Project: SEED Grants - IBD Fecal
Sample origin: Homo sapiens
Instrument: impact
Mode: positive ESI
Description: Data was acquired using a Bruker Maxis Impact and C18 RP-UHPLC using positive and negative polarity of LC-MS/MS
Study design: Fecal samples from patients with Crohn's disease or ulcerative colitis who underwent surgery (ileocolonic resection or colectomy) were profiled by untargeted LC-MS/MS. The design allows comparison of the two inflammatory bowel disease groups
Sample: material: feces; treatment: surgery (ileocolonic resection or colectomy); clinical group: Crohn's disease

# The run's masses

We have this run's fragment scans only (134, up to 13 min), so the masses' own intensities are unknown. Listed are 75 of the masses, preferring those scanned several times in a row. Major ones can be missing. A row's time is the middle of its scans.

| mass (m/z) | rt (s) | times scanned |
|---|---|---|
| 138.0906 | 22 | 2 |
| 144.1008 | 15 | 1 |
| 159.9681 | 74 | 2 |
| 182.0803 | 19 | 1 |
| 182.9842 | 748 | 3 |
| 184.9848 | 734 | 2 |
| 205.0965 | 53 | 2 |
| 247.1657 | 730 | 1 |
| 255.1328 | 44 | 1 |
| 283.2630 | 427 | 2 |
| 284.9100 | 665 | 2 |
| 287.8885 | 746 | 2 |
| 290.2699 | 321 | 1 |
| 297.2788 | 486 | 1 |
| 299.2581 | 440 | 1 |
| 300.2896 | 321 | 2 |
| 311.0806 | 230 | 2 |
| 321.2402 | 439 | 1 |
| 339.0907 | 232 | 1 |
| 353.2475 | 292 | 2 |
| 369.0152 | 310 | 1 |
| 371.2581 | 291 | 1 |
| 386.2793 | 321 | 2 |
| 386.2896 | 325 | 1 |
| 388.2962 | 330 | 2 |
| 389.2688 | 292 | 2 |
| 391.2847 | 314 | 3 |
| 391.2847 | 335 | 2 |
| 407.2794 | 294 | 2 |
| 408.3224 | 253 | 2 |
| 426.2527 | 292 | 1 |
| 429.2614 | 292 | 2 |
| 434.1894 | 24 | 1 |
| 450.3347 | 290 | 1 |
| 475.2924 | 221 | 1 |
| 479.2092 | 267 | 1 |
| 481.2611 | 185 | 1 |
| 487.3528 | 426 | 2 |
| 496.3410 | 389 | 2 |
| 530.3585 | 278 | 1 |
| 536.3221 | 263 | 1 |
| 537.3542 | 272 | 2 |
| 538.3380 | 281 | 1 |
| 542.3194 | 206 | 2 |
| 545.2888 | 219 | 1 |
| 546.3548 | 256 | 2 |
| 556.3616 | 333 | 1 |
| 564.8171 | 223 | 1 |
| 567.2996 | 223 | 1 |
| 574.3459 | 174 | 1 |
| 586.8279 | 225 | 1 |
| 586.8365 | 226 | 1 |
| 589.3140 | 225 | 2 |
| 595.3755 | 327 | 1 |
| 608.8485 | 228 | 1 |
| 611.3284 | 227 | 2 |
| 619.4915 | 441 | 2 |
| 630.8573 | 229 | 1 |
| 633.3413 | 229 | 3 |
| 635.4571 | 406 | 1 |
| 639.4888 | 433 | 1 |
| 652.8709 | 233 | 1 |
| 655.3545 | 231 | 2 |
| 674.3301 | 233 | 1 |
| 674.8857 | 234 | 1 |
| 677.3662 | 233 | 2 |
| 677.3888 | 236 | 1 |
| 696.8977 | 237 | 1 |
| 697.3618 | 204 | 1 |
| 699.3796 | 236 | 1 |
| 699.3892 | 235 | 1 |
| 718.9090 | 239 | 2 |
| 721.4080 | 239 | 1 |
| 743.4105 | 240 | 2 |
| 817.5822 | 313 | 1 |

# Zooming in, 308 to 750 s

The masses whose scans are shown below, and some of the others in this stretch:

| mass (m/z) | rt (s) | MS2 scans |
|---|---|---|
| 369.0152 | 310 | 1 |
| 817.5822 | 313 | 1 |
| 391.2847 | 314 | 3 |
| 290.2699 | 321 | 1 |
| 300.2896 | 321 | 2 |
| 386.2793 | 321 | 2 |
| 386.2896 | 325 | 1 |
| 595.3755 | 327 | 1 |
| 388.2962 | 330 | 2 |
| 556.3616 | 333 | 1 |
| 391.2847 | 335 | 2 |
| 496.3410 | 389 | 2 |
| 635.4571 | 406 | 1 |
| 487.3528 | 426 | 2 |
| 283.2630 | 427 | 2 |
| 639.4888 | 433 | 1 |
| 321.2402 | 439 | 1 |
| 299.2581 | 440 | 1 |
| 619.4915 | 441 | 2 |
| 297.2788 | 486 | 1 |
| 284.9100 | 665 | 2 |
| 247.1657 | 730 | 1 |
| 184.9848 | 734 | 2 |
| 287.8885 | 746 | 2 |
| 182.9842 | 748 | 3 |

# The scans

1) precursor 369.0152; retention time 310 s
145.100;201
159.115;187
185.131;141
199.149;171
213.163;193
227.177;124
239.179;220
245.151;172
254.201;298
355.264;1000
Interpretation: By mass alone: 145.100 C11H13+. Formula: undetermined. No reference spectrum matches.

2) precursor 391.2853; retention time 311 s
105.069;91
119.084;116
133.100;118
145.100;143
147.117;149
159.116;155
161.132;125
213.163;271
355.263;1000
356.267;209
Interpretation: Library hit: cholic acid; C24H40O5; [M+H-H2O]+; C1C(O)CCC2(C)C1CC(O)C1C2CC(O)C2(C)C(C(C)CCC(=O)O)CCC12. Belongs to Lipids and lipid-like molecules / Steroids and steroid derivatives.
Assigned peaks:
- 355.263 C24H35O2+
- 213.163 C16H21+
- 161.132 C12H17+
- 159.116 C12H15+
- 147.117 C11H15+
- 145.100 C11H13+
- 133.100 C10H13+
- 119.084 C9H11+
- 105.069 C8H9+

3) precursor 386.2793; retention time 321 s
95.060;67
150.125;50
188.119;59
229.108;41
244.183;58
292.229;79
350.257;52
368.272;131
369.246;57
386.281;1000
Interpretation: Ion formula C23H36N3O2+; adduct and structure open. This scan alone may not settle the call.

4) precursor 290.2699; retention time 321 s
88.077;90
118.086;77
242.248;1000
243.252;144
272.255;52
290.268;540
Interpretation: C16H36NO3+; most likely C16H35NO3 as [M+H]+. No structure assigned.
Assigned peaks:
- 290.268 C16H36NO3+ precursor
- 242.248 C15H32NO+
- 118.086 C5H12NO2+
Chance of each structure for C16H35NO3 [M+H]+:
- N,N-bis(2-hydroxyethyl)dodecan-1-amine oxide, CCCCCCCCCCCC[N+]([O-])(CCO)CCO (0.46)
- none of these (0.54)

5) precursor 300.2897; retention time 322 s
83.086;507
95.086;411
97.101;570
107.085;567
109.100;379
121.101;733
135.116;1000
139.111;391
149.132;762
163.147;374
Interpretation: Ion formula C18H38NO2+; adduct and structure open.
Assigned peaks:
- 163.147 C12H19+
- 149.132 C11H17+
- 139.111 C9H15O+
- 135.116 C10H15+
- 121.101 C9H13+
- 109.100 C8H13+
- 107.085 C8H11+
- 97.101 C7H13+
- 95.086 C7H11+
- 83.086 C6H11+

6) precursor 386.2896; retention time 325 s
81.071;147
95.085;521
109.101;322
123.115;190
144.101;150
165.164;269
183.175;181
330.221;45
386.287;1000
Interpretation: C21H40NO5+; most likely C21H39NO5 as [M+H]+. No structure assigned.
Assigned peaks:
- 386.287 C21H40NO5+ precursor
- 183.175 C12H23O+
- 165.164 C12H21+
- 144.101 C7H14NO2+
- 123.115 C9H15+
- 109.101 C8H13+
- 95.085 C7H11+

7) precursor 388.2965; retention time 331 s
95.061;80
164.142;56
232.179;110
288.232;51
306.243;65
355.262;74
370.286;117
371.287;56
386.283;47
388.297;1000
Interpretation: C23H38N3O2+; most likely C23H37N3O2 as [M+H]+. No structure assigned.
Assigned peaks:
- 388.297 C23H38N3O2+ precursor
- 370.286 C23H36N3O+
- 355.262 C22H33N3O+•
- 306.243 C19H32NO2+
- 288.232 C19H30NO+
- 232.179 C14H22N3+
- 164.142 C11H18N+
- 95.061 C5H7N2+

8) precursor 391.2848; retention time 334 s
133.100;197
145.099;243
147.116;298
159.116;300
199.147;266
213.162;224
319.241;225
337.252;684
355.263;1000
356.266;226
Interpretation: C24H39O4+; most likely C24H38O4 as [M+H]+. No structure assigned. Likely class: Steroids and steroid derivatives.
Assigned peaks:
- 355.263 C24H35O2+
- 337.252 C24H33O+
- 319.241 C24H31+
- 213.162 C16H21+
- 199.147 C15H19+
- 159.116 C12H15+
- 147.116 C11H15+
- 145.099 C11H13+
- 133.100 C10H13+
Chance of each structure for C24H38O4 [M+H]+:
- 3beta,6beta-Dihydroxychol-4-en-24-oic Acid, CC(CCC(=O)O)C1CCC2C3CC(O)C4=CC(O)CCC4(C)C3CCC12C (0.06)
- 3beta,7beta-Dihydroxychol-5-en-24-oic Acid, CC(CCC(=O)O)C1CCC2C3C(O)C=C4CC(O)CCC4(C)C3CCC12C (0.06)
- none of these (0.88)

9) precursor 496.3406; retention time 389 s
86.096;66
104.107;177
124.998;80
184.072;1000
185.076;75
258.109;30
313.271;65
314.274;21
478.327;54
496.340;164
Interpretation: Level 3: LPC 16:0 | C24H50NO7P | [M+H]+.
Assigned peaks:
- 496.340 C24H51NO7P+ precursor
- 478.327 C24H49NO6P+
- 313.271 C19H37O3+
- 184.072 C5H15NO4P+
- 124.998 C2H6O4P+
- 104.107 C5H14NO+
- 86.096 C5H12N+

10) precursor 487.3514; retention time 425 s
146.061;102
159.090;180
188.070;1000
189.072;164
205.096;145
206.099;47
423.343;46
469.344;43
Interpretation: C29H47N2O4+; most likely C29H46N2O4 as [M+H]+. No structure assigned. Likely class: Carboxylic acids and derivatives.
Assigned peaks:
- 205.096 C11H13N2O2+
- 188.070 C11H10NO2+
Chance of each structure for C29H46N2O4 [M+H]+:
- CCCCCCC(O)CCCCCCCCCCC(=O)NC(Cc1c[nH]c2ccccc12)C(=O)O (in silico) (0.09)
- CCCCCCCCCC(O)CCCCCCCC(=O)NC(Cc1c[nH]c2ccccc12)C(=O)O (in silico) (0.06)
- CCCCCCCC(O)CCCCCCCCCC(=O)NC(Cc1c[nH]c2ccccc12)C(=O)O (in silico) (0.05)
- none of these (0.80)

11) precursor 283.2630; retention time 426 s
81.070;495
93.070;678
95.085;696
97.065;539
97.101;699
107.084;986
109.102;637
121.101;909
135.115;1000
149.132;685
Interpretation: Ion formula C18H35O2+; adduct and structure open.
Assigned peaks:
- 149.132 C11H17+
- 135.115 C10H15+
- 121.101 C9H13+
- 109.102 C8H13+
- 107.084 C8H11+
- 97.101 C7H13+
- 97.065 C6H9O+
- 95.085 C7H11+
- 93.070 C7H9+
- 81.070 C6H9+

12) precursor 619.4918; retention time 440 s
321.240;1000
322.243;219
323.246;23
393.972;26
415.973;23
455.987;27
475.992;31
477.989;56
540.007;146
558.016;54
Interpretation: Ion formula C36H68NaO6+; adduct and structure open.

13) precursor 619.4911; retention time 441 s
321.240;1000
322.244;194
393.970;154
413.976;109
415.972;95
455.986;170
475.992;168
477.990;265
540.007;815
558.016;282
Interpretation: Ion formula C36H68NaO6+; adduct and structure open. Much of the strong signal is not assigned to this ion.

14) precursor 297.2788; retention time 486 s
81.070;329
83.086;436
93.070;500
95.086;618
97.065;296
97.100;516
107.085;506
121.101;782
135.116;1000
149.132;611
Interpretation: C19H37O2+; most likely C19H36O2 as [M+H]+. No structure assigned. Likely class: Fatty Acyls.
Assigned peaks:
- 149.132 C11H17+
- 135.116 C10H15+
- 121.101 C9H13+
- 107.085 C8H11+
- 97.100 C7H13+
- 97.065 C6H9O+
- 95.086 C7H11+
- 93.070 C7H9+
- 83.086 C6H11+
- 81.070 C6H9+

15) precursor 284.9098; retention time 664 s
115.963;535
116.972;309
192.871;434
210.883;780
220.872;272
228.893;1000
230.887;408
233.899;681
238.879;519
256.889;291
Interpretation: Reads as inorganic or metal-containing ion.

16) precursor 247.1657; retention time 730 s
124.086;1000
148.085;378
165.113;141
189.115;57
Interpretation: Tentative composition C12H19N6+.
Assigned peaks:
- 165.113 C8H13N4+
- 148.085 C8H10N3+
- 124.086 C6H10N3+

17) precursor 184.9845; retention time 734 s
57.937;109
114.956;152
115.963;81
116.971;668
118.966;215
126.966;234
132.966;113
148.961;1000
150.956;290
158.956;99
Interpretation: Reads as inorganic or metal-containing ion.

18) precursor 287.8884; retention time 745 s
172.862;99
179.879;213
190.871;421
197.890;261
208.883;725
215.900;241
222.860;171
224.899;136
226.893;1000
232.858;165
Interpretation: Reads as inorganic or metal-containing ion.

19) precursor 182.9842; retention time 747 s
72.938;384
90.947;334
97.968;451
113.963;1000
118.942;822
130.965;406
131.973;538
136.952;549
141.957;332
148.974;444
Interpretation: Reads as inorganic or metal-containing ion.

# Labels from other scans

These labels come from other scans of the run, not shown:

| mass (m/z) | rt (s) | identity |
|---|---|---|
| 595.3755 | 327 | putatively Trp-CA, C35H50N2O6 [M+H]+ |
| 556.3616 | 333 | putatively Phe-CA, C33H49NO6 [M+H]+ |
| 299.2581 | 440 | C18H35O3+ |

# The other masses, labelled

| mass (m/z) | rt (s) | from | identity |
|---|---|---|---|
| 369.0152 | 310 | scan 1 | unlabelled |
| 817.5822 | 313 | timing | probably [2M+H]+ of the molecule that gives 391.2847 (putatively cholic acid) |
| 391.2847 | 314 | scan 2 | putatively cholic acid, C24H40O5 [M+H-H2O]+ |
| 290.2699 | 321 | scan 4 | probably C16H35NO3 [M+H]+ |
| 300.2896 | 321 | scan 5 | C18H38NO2+ |
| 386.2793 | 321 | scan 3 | probably C23H36N3O2+ |
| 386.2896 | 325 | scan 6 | probably C21H39NO5 [M+H]+ |
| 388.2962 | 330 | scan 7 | probably C23H37N3O2 [M+H]+ |
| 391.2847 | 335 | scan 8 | probably C24H38O4 [M+H]+ |
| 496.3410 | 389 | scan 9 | LPC 16:0, C24H50NO7P [M+H]+ |
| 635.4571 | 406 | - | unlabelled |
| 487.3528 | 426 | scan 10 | probably C29H46N2O4 [M+H]+ |
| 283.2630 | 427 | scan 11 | C18H35O2+ |
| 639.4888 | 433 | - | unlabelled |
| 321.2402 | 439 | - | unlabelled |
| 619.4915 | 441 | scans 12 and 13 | C36H68NaO6+ |
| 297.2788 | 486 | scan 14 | probably C19H36O2 [M+H]+ |
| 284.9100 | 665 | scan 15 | probably an inorganic or metal-containing ion |
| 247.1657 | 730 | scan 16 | tentatively C12H19N6+ |
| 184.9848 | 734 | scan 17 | probably an inorganic or metal-containing ion |
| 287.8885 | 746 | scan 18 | probably an inorganic or metal-containing ion |
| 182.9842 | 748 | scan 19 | probably an inorganic or metal-containing ion |

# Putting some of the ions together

- At 314 s, 2 masses probably come from one molecule, putatively cholic acid (C24H40O5): 391.2847 [M+H-H2O]+ and 817.5822 [2M+H]+.